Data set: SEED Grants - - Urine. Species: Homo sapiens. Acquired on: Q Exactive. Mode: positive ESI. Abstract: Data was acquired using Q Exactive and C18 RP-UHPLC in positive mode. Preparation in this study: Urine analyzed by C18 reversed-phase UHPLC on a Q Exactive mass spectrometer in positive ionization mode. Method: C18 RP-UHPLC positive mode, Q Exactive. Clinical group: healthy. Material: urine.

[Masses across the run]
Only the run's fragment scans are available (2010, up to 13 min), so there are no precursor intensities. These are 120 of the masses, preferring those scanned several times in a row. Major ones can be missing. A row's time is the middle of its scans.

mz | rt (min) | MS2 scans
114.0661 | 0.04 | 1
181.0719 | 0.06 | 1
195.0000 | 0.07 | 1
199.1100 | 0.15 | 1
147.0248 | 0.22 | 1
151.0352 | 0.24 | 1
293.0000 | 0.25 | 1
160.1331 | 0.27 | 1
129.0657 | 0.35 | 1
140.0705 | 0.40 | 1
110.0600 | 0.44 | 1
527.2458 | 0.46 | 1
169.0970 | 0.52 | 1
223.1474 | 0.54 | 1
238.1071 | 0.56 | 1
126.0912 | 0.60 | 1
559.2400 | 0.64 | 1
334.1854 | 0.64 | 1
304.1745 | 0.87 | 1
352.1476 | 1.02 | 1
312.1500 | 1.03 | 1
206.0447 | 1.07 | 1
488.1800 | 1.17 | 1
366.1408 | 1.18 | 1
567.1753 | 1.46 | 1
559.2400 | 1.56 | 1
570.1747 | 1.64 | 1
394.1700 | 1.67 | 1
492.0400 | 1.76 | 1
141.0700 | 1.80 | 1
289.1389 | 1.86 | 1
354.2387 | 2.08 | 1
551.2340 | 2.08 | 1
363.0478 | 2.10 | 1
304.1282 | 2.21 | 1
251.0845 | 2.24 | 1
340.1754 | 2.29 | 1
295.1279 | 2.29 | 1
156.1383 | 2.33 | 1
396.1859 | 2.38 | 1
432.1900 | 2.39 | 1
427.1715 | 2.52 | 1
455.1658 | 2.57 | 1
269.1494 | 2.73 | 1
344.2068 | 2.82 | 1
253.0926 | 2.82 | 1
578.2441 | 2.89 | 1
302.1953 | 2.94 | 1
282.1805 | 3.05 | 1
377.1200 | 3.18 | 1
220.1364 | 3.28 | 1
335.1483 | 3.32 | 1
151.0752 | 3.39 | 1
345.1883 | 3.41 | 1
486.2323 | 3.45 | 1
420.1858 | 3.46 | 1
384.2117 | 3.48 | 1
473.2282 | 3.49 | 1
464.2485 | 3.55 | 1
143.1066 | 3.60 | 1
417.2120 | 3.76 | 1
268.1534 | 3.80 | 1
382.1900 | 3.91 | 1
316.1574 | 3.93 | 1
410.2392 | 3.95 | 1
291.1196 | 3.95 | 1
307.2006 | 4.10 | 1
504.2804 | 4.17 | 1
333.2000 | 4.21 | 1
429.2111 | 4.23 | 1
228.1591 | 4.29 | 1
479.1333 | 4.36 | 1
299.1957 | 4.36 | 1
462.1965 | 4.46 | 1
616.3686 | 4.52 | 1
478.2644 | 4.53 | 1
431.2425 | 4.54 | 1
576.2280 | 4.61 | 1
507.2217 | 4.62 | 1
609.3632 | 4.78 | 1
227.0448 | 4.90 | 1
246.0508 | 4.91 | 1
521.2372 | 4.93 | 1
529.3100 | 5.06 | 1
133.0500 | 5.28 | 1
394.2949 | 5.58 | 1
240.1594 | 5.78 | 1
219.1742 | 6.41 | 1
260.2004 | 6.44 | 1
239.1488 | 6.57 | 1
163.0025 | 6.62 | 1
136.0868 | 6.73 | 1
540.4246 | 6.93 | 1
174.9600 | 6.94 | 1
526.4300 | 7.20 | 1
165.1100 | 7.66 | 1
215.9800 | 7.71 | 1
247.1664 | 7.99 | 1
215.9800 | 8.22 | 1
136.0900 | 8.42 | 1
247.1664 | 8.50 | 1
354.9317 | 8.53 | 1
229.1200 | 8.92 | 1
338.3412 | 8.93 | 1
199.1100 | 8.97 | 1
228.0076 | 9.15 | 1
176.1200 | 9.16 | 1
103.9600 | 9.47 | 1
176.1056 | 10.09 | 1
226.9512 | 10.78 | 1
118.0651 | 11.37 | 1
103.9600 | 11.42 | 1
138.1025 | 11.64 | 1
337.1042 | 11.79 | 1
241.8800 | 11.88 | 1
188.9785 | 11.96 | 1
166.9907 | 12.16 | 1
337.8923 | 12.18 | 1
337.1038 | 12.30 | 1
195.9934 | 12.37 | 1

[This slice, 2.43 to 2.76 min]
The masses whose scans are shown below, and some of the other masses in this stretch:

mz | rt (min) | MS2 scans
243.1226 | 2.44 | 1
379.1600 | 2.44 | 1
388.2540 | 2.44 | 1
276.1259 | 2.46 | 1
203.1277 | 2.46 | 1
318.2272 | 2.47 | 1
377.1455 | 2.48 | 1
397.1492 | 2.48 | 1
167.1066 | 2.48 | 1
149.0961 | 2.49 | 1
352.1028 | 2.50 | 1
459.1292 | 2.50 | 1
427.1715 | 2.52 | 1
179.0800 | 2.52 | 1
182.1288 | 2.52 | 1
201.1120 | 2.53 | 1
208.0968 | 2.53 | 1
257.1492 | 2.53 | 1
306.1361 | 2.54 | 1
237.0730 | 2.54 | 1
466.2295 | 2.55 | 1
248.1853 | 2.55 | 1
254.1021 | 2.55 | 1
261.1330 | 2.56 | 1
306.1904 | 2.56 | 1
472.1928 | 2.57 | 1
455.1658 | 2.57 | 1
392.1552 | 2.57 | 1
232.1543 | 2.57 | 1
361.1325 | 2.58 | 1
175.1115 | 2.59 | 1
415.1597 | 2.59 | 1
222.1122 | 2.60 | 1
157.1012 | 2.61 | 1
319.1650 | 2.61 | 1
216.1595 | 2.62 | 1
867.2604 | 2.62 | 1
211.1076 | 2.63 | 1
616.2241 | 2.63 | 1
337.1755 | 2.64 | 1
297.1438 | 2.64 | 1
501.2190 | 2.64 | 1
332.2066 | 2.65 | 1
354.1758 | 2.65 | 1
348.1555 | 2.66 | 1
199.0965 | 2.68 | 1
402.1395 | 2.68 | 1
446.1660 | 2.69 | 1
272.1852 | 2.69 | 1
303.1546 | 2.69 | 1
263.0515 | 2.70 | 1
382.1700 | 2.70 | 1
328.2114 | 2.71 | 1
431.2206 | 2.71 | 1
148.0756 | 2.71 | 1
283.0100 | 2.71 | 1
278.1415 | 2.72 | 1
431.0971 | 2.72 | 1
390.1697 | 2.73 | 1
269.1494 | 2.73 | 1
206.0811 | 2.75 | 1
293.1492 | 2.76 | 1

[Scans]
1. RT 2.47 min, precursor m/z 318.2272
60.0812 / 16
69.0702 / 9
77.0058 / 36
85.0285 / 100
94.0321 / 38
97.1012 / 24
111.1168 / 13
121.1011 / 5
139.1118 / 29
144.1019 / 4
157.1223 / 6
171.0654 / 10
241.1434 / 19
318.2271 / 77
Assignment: Lipid: CAR 9:0;O (C16H31NO5, [M+H]+).
Peak assignments:
  60.0812: C3H10N+
  69.0702: C5H9+
  85.0285: C4H5O2+
  97.1012: C7H13+
  111.1168: C8H15+
  121.1011: C9H13+
  139.1118: C9H15O+
  157.1223: C9H17O2+
  171.0654: C8H11O4+
  241.1434: C13H21O4+
  318.2271: C16H32NO5+ precursor

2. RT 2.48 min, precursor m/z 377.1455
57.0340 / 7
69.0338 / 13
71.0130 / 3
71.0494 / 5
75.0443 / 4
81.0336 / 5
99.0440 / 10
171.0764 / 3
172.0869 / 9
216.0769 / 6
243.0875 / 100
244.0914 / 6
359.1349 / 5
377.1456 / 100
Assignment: Putatively Riboflavin (C17H20N4O6, [M+H]+): c1(C)cc2nc3c(O)nc(=O)nc-3n(CC(O)C(O)C(O)CO)c2cc1C. Compound class: Organoheterocyclic compounds > Pteridines and derivatives.
Peak assignments:
  57.0340: C3H5O+
  69.0338: C4H5O+
  71.0130: C3H3O2+
  71.0494: C4H7O+
  75.0443: C3H7O2+
  81.0336: C5H5O+
  99.0440: C5H7O2+
  172.0869: C10H10N3+
  216.0769: C11H10N3O2+
  359.1349: C17H19N4O5+ (H2O lost)
  377.1456: C17H21N4O6+ precursor

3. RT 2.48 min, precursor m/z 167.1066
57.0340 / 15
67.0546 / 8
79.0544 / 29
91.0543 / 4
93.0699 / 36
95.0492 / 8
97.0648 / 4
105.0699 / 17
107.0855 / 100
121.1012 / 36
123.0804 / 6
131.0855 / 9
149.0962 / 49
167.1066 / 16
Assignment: Ion formula C10H15O2+; adduct and structure open.
Peak assignments:
  57.0340: C3H5O+
  67.0546: C5H7+
  79.0544: C6H7+ (C4H8O2 lost)
  91.0543: C7H7+ (C3H8O2 lost)
  93.0699: C7H9+ (C3H6O2 lost)
  95.0492: C6H7O+ (C4H8O lost)
  97.0648: C6H9O+ (C4H6O lost)
  105.0699: C8H9+ (C2H6O2 lost)
  107.0855: C8H11+ (C2H4O2 lost)
  121.1012: C9H13+ (CH2O2 lost)
  123.0804: C8H11O+ (C2H4O lost)
  131.0855: C10H11+ (2 H2O lost)
  149.0962: C10H13O+ (H2O lost)
  167.1066: C10H15O2+ precursor

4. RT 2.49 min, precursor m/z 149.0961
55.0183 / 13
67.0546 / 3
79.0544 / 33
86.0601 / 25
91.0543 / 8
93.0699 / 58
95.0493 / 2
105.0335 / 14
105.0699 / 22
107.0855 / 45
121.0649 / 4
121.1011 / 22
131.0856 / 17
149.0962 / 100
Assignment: Ion formula C10H13O+; adduct and structure open.
Peak assignments:
  55.0183: C3H3O+ (C7H10 lost)
  67.0546: C5H7+ (C5H6O lost)
  79.0544: C6H7+ (C4H6O lost)
  91.0543: C7H7+ (C3H6O lost)
  93.0699: C7H9+ (C3H4O lost)
  95.0493: C6H7O+ (C4H6 lost)
  105.0335: C7H5O+ (C3H8 lost)
  105.0699: C8H9+ (C2H4O lost)
  107.0855: C8H11+ (C2H2O lost)
  121.0649: C8H9O+ (C2H4 lost)
  121.1011: C9H13+ (CO lost)
  131.0856: C10H11+ (H2O lost)
  149.0962: C10H13O+ precursor

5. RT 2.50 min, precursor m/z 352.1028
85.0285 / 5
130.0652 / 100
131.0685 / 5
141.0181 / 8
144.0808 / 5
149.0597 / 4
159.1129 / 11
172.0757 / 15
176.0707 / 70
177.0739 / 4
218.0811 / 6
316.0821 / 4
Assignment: Likely formula C16H17NO8 ([M+H]+, ion C16H18NO8+).
Possible structures for C16H17NO8 [M+H]+ (probability):
  O=C(O)Cc1cn(C2OC(C(=O)O)C(O)C(O)C2O)c2ccccc12 (in silico): 19%
  Indolylacetylglucuronide, O=C(Cc1c[nH]c2ccccc12)OC1OC(C(=O)O)C(O)C(O)C1O: 4%
  something else: 77%
Peak assignments:
  85.0285: C4H5O2+
  130.0652: C9H8N+
  141.0181: C6H5O4+
  144.0808: C10H10N+
  172.0757: C11H10NO+
  176.0707: C10H10NO2+
  218.0811: C12H12NO3+

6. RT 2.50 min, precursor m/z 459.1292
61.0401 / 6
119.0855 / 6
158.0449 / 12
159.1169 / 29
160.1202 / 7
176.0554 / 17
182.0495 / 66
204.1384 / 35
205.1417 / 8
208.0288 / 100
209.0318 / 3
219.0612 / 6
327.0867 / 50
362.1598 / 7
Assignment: [M+H]+ of C16H22N6O8S; a weak lead is CSc1nc(NC(=O)NC(C(=O)O)C(C)O)c2ncn(C3OC(CO)C(O)C3O)c2n1 or something close to it. Likely class: Purine nucleosides.
Possible structures for C16H22N6O8S [M+H]+ (probability):
  CSc1nc(NC(=O)NC(C(=O)O)C(C)O)c2ncn(C3OC(CO)C(O)C3O)c2n1: 41%
  CSc1nc(N(C(N)=O)C(C(=O)O)C(C)O)c2ncn(C3OC(CO)C(O)C3O)c2n1: 3%
  something else: 56%
Peak assignments:
  119.0855: C9H11+
  158.0449: C6H8NO4+
  159.1169: C12H15+
  176.0554: C6H10NO5+
  182.0495: C6H8N5S+
  204.1384: C13H18NO+
  208.0288: C7H6N5OS+
  219.0612: C7H11N2O6+
  327.0867: C11H15N6O4S+

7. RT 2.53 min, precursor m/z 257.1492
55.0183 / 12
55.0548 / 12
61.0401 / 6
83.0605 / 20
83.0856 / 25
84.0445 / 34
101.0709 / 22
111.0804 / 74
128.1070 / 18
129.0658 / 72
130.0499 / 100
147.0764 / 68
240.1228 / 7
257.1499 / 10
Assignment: Likely formula C12H20N2O4 ([M+H]+, ion C12H21N2O4+). Likely class: Carboxylic acids and derivatives.
Possible structures for C12H20N2O4 [M+H]+ (probability):
  N(2)-[(2E)-3-methylhex-2-enoyl]-glutamine, CCCC(C)=CC(=O)NC(CCC(N)=O)C(=O)O: 17%
  5-amino-2-(hept-2-enoylamino)-5-oxopentanoic acid, CCCCC=CC(=O)NC(CCC(N)=O)C(=O)O (in silico): 6%
  something else: 77%
Peak assignments:
  55.0183: C3H3O+
  55.0548: C4H7+
  83.0605: C4H7N2+
  83.0856: C6H11+
  84.0445: C4H6NO+
  101.0709: C4H9N2O+
  111.0804: C7H11O+
  128.1070: C7H14NO+
  129.0658: C5H9N2O2+
  130.0499: C5H8NO3+
  147.0764: C5H11N2O3+
  240.1228: C12H18NO4+ (NH3 lost)
  257.1499: C12H21N2O4+ precursor

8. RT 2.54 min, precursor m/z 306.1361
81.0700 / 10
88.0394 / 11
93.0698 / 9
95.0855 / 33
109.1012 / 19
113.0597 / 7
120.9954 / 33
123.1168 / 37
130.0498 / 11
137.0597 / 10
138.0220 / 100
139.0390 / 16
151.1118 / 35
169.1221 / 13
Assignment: Formula only (level 4): C13H23NO5S, [M+H]+.
Peak assignments:
  81.0700: C6H9+
  88.0394: C3H6NO2+
  93.0698: C7H9+
  95.0855: C7H11+
  109.1012: C8H13+
  113.0597: C6H9O2+
  120.9954: C3H5O3S+
  123.1168: C9H15+
  130.0498: C5H8NO3+
  137.0597: C8H9O2+
  138.0220: C3H8NO3S+
  139.0390: C7H7O3+
  151.1118: C10H15O+
  169.1221: C10H17O2+

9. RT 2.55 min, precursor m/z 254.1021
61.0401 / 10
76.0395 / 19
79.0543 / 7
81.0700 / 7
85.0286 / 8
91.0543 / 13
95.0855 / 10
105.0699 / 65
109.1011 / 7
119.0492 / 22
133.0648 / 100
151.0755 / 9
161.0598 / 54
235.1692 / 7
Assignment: Likely formula C12H15NO5 ([M+H]+, ion C12H16NO5+). Likely class: Carboxylic acids and derivatives.
Peak assignments:
  76.0395: C2H6NO2+
  79.0543: C6H7+
  81.0700: C6H9+
  85.0286: C4H5O2+
  91.0543: C7H7+
  95.0855: C7H11+
  105.0699: C8H9+
  109.1011: C8H13+
  119.0492: C8H7O+
  133.0648: C9H9O+
  151.0755: C9H11O2+
  161.0598: C10H9O2+ (C2H7NO3 lost)

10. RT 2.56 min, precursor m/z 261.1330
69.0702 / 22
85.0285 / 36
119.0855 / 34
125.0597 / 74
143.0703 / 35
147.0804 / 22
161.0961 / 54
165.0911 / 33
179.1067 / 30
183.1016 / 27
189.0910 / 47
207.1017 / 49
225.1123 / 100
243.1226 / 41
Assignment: Ion formula C12H21O6+; adduct and structure open.
Peak assignments:
  69.0702: C5H9+
  85.0285: C4H5O2+
  119.0855: C9H11+
  125.0597: C7H9O2+
  143.0703: C7H11O3+
  147.0804: C10H11O+
  161.0961: C11H13O+
  165.0911: C10H13O2+
  179.1067: C11H15O2+
  183.1016: C10H15O3+ (C2H6O3 lost)
  189.0910: C12H13O2+
  207.1017: C12H15O3+ (3 H2O lost)
  225.1123: C12H17O4+ (2 H2O lost)
  243.1226: C12H19O5+ (H2O lost)

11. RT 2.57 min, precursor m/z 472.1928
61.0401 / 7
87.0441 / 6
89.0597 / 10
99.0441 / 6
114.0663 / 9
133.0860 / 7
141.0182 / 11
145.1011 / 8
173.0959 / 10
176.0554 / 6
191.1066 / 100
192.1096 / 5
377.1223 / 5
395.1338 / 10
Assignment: Ion formula probably C20H30N3O10+. Another ion of the same compound would help confirm this.
Peak assignments:
  87.0441: C4H7O2+
  89.0597: C4H9O2+
  99.0441: C5H7O2+
  114.0663: C4H8N3O+
  133.0860: C6H13O3+
  141.0182: C6H5O4+
  145.1011: C11H13+
  173.0959: C12H13O+
  176.0554: C6H10NO5+
  191.1066: C12H15O2+
  377.1223: C19H21O8+
  395.1338: C19H23O9+ (CH7N3O lost)

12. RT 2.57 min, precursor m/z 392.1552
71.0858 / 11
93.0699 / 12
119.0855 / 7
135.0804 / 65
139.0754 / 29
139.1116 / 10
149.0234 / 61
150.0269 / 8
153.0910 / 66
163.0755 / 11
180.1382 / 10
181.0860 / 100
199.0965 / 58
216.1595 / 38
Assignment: Ion formula C16H26NO10+; adduct and structure open.
Peak assignments:
  71.0858: C5H11+
  93.0699: C7H9+
  119.0855: C9H11+
  135.0804: C9H11O+
  139.0754: C8H11O2+
  139.1116: C9H15O+
  149.0234: C8H5O3+
  153.0910: C9H13O2+
  163.0755: C10H11O2+
  180.1382: C11H18NO+
  181.0860: C10H13O3+
  199.0965: C10H15O4+
  216.1595: C11H22NO3+

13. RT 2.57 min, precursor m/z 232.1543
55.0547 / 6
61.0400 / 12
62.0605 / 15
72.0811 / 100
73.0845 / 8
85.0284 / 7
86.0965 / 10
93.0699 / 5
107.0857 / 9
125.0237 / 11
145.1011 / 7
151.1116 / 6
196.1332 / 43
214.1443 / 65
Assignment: Ion formula C11H22NO4+; adduct and structure open.
Peak assignments:
  55.0547: C4H7+
  62.0605: C2H8NO+
  72.0811: C4H10N+
  85.0284: C4H5O2+
  86.0965: C5H12N+
  93.0699: C7H9+
  107.0857: C8H11+
  125.0237: C6H5O3+
  151.1116: C10H15O+
  196.1332: C11H18NO2+ (2 H2O lost)
  214.1443: C11H20NO3+ (H2O lost)

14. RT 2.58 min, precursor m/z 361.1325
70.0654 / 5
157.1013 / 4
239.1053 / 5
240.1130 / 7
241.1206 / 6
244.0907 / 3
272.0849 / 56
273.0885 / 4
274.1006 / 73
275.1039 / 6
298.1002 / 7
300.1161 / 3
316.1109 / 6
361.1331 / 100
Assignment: Tentative formulas, best first: C17H21N4O3S+, score 0.86. Top candidate: [M+H]+ of C17H20N4O3S. If C17H21N4O3S+: assigned ions: 316.1109 C16H18N3O2S+, 300.1161 C16H18N3OS+, 298.1002 C16H16N3OS+, 274.1006 C14H16N3OS+, 272.0849 C14H14N3OS+, 240.1130 C14H14N3O+, 157.1013 C12H13+, 70.0654 C4H8N+. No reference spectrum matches.

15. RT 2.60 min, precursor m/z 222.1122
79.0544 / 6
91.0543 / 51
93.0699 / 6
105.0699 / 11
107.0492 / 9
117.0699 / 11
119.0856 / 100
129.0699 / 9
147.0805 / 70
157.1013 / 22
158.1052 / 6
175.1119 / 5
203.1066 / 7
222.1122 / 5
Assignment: Ion formula C12H16NO3+; adduct and structure open. Likely class: Carboxylic acids and derivatives.
Peak assignments:
  79.0544: C6H7+
  91.0543: C7H7+
  93.0699: C7H9+
  105.0699: C8H9+
  107.0492: C7H7O+
  117.0699: C9H9+
  119.0856: C9H11+
  129.0699: C10H9+ (C2H7NO3 lost)
  147.0805: C10H11O+ (C2H5NO2 lost)
  222.1122: C12H16NO3+ precursor

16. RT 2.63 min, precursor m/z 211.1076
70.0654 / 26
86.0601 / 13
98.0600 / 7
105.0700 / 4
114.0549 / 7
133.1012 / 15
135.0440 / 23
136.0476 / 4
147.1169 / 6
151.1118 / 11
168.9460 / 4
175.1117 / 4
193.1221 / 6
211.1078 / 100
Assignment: Likely formula C10H14N2O3 ([M+H]+, ion C10H15N2O3+). Likely class: Carboxylic acids and derivatives.
Possible structures for C10H14N2O3 [M+H]+ (probability):
  Cyclic-Pro-hyp, O=C1C2CC(O)CN2C(=O)C2CCCN12: 43%
  something else: 57%
Peak assignments:
  70.0654: C4H8N+
  86.0601: C4H8NO+
  98.0600: C5H8NO+
  105.0700: C8H9+
  114.0549: C5H8NO2+ (C5H7NO lost)
  135.0440: C8H7O2+ (C2H8N2O lost)
  211.1078: C10H15N2O3+ precursor

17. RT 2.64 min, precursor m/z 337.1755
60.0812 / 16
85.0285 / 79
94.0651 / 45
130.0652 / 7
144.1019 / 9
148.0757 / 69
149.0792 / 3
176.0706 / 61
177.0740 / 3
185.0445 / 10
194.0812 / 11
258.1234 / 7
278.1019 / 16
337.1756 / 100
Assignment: Likely formula C17H24N2O5 ([M+H]+, ion C17H25N2O5+).
Possible structures for C17H24N2O5 [M+H]+ (probability):
  C[N+](C)(C)CC(CC(=O)[O-])OC(=O)CCC(=O)Nc1ccccc1 (in silico): 22%
  something else: 78%
Peak assignments:
  60.0812: C3H10N+
  85.0285: C4H5O2+
  94.0651: C6H8N+
  130.0652: C9H8N+
  144.1019: C7H14NO2+
  148.0757: C9H10NO+
  176.0706: C10H10NO2+
  185.0445: C8H9O5+
  194.0812: C10H12NO3+
  278.1019: C14H16NO5+ (C3H9N lost)
  337.1756: C17H25N2O5+ precursor

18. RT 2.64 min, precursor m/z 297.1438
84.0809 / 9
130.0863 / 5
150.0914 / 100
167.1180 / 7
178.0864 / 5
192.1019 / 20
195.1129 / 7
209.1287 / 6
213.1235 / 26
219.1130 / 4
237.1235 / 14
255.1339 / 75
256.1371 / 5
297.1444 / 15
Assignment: Ion formula probably C14H21N2O5+.
Peak assignments:
  84.0809: C5H10N+
  130.0863: C6H12NO2+
  150.0914: C9H12NO+
  167.1180: C9H15N2O+
  178.0864: C10H12NO2+
  192.1019: C11H14NO2+
  195.1129: C10H15N2O2+
  209.1287: C11H17N2O2+ (C3H4O3 lost)
  213.1235: C10H17N2O3+ (C4H4O2 lost)
  219.1130: C12H15N2O2+ (C2H6O3 lost)
  237.1235: C12H17N2O3+ (C2H4O2 lost)
  255.1339: C12H19N2O4+ (C2H2O lost)
  297.1444: C14H21N2O5+ precursor

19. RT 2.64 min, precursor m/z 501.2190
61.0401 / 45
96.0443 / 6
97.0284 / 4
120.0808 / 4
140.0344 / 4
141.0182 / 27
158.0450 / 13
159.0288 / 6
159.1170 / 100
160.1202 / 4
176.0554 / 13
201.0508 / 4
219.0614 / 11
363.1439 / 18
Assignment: By mass alone: 159.1170 C12H15+, 96.0443 C5H6NO+. Tentative formulas, best first: C21H33N4O10+, score 0.12. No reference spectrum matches.

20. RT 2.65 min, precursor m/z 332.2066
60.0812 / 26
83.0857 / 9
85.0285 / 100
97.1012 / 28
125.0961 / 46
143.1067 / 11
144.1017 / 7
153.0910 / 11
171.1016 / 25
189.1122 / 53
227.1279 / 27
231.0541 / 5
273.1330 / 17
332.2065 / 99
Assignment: Level 3: CAR 9:1;O2 | C16H29NO6 | [M+H]+.
Peak assignments:
  60.0812: C3H10N+
  83.0857: C6H11+
  85.0285: C4H5O2+
  97.1012: C7H13+
  125.0961: C8H13O+
  143.1067: C8H15O2+
  144.1017: C7H14NO2+
  153.0910: C9H13O2+
  171.1016: C9H15O3+
  189.1122: C9H17O4+
  227.1279: C12H19O4+
  273.1330: C13H21O6+ (C3H9N lost)
  332.2065: C16H30NO6+ precursor

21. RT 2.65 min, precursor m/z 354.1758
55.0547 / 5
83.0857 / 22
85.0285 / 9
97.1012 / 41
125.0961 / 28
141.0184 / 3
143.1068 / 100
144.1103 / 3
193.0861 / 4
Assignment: Likely formula C14H24O9 ([M+NH4]+, ion C14H28NO9+).
Peak assignments:
  55.0547: C4H7+
  83.0857: C6H11+
  85.0285: C4H5O2+
  97.1012: C7H13+
  125.0961: C8H13O+
  143.1068: C8H15O2+

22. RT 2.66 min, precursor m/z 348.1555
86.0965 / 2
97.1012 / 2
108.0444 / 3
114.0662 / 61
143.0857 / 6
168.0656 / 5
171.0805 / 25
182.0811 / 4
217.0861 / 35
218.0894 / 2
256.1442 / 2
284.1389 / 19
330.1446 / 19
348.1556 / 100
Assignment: Ion formula probably C17H22N3O5+.
Peak assignments:
  108.0444: C6H6NO+
  114.0662: C4H8N3O+
  143.0857: C11H11+
  168.0656: C8H10NO3+
  171.0805: C12H11O+
  182.0811: C9H12NO3+
  217.0861: C13H13O3+
  284.1389: C16H18N3O2+ (CH2O2 + H2O lost)
  330.1446: C17H20N3O4+ (H2O lost)
  348.1556: C17H22N3O5+ precursor

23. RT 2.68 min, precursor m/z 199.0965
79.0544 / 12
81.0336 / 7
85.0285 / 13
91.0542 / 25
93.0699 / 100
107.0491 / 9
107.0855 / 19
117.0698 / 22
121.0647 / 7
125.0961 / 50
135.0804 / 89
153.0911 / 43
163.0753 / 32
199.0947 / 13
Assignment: Likely formula C10H14O4 ([M+H]+, ion C10H15O4+).
Peak assignments:
  79.0544: C6H7+
  81.0336: C5H5O+
  85.0285: C4H5O2+
  91.0542: C7H7+
  93.0699: C7H9+
  107.0491: C7H7O+ (C3H8O3 lost)
  107.0855: C8H11+ (C2H4O4 lost)
  117.0698: C9H9+
  121.0647: C8H9O+ (C2H6O3 lost)
  125.0961: C8H13O+ (C2H2O3 lost)
  135.0804: C9H11O+ (CH2O2 + H2O lost)
  153.0911: C9H13O2+ (CH2O2 lost)
  163.0753: C10H11O2+ (2 H2O lost)
  199.0947: C10H15O4+ precursor

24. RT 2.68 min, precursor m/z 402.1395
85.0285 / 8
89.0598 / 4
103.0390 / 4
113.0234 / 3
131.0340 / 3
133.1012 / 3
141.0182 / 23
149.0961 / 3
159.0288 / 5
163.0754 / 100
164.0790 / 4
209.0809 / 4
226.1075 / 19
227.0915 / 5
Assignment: Ion formula probably C17H24NO10+.
Peak assignments:
  85.0285: C4H5O2+
  141.0182: C6H5O4+
  159.0288: C6H7O5+
  163.0754: C10H11O2+
  226.1075: C11H16NO4+
  227.0915: C11H15O5+

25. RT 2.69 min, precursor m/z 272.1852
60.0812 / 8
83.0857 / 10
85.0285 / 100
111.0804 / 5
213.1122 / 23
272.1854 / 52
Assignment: acylcarnitine; CAR 7:1; C14H25NO4; [M+H]+.
Peak assignments:
  60.0812: C3H10N+
  83.0857: C6H11+
  85.0285: C4H5O2+
  111.0804: C7H11O+
  213.1122: C11H17O4+ (C3H9N lost)
  272.1854: C14H26NO4+ precursor

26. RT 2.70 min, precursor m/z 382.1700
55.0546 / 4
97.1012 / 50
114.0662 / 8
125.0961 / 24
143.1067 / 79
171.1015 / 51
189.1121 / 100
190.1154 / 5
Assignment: Likely formula C15H24O10 ([M+NH4]+, ion C15H28NO10+).
Peak assignments:
  55.0546: C4H7+
  97.1012: C7H13+
  125.0961: C8H13O+
  143.1067: C8H15O2+
  171.1015: C9H15O3+
  189.1121: C9H17O4+

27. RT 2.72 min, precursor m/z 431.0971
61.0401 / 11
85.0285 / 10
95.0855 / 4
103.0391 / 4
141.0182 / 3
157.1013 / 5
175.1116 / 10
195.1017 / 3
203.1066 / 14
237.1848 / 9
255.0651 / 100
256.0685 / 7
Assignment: Likely formula C21H18O10 ([M+H]+, ion C21H19O10+). This scan alone may not settle the call.
Peak assignments:
  85.0285: C4H5O2+
  103.0391: C4H7O3+
  157.1013: C12H13+
  203.1066: C13H15O2+
  255.0651: C15H11O4+

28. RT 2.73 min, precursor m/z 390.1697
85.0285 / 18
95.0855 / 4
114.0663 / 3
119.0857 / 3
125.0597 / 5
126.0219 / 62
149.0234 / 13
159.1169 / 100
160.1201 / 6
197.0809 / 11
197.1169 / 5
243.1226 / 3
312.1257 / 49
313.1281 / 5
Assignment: By mass alone: 159.1169 C12H15+, 85.0285 C4H5O2+. Formula: undetermined. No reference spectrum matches.

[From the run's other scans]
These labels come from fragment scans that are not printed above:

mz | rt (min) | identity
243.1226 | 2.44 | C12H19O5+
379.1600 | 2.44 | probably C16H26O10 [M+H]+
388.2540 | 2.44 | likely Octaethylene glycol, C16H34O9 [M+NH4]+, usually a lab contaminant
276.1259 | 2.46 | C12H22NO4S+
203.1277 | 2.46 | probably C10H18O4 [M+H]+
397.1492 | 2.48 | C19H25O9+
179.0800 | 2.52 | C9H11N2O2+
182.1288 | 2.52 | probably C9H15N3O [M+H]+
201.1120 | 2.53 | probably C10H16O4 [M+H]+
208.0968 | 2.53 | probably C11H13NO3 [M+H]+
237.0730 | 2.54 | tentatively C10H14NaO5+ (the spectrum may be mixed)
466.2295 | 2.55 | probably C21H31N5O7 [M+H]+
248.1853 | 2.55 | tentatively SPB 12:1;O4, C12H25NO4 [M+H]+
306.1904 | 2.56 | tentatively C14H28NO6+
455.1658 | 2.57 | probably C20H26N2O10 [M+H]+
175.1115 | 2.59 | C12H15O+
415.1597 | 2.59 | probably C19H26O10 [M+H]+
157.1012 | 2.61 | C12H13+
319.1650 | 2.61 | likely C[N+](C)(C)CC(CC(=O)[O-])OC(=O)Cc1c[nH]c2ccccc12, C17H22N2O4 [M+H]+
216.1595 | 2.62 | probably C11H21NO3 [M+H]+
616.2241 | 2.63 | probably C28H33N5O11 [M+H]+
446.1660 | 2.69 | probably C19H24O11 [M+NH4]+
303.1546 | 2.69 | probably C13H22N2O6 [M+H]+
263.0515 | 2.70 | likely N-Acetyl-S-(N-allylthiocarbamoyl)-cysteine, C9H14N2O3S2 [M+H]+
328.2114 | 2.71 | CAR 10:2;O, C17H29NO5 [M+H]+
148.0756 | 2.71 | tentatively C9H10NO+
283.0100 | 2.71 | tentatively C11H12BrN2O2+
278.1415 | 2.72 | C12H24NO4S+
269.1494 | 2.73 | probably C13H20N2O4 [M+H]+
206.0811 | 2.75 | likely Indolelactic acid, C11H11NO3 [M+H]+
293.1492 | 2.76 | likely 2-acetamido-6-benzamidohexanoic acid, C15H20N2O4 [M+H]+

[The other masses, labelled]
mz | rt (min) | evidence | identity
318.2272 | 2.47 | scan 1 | CAR 9:0;O, C16H31NO5 [M+H]+
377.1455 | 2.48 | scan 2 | putatively Riboflavin, C17H20N4O6 [M+H]+
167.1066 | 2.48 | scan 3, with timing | probably [M+H-2H2O]+ of the molecule that gives 203.1277 (C10H18O4)
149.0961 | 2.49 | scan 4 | C10H13O+
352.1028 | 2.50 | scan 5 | probably C16H17NO8 [M+H]+
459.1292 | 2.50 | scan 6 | tentatively CSc1nc(NC(=O)NC(C(=O)O)C(C)O)c2ncn(C3OC(CO)C(O)C3O)c2n1 or an isomer, C16H22N6O8S [M+H]+
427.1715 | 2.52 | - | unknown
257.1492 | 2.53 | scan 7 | probably C12H20N2O4 [M+H]+
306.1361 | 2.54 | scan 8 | probably C13H23NO5S [M+H]+
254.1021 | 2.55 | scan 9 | probably C12H15NO5 [M+H]+
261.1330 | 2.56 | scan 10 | C12H21O6+
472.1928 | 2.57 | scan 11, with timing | probably [M+NH4]+ of the molecule that gives 455.1658 (C20H26N2O10)
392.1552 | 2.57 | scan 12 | C16H26NO10+
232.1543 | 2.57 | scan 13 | C11H22NO4+
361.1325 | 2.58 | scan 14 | unknown
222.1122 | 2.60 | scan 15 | C12H16NO3+
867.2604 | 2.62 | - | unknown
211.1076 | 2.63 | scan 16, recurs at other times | probably C10H14N2O3 [M+H]+ (perhaps background, or a peak's tail)
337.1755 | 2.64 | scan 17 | probably C17H24N2O5 [M+H]+
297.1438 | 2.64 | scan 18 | tentatively C14H21N2O5+
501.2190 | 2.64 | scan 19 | unknown
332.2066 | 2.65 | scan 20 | CAR 9:1;O2, C16H29NO6 [M+H]+
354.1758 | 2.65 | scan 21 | probably C14H24O9 [M+NH4]+
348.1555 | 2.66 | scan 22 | tentatively C17H22N3O5+
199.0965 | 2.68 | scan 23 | probably C10H14O4 [M+H]+
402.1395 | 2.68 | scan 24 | tentatively C17H24NO10+
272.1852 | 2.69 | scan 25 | CAR 7:1, C14H25NO4 [M+H]+
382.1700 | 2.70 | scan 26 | probably C15H24O10 [M+NH4]+
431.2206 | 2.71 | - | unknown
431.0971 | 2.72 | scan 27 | probably C21H18O10 [M+H]+
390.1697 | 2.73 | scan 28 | unknown

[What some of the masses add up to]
- At 2.46 min, 2 masses probably come from one molecule, C10H18O4: 203.1277 [M+H]+ and 167.1066 [M+H-2H2O]+.
- At 2.57 min, 2 masses probably come from one molecule, C20H26N2O10: 455.1658 [M+H]+ and 472.1928 [M+NH4]+.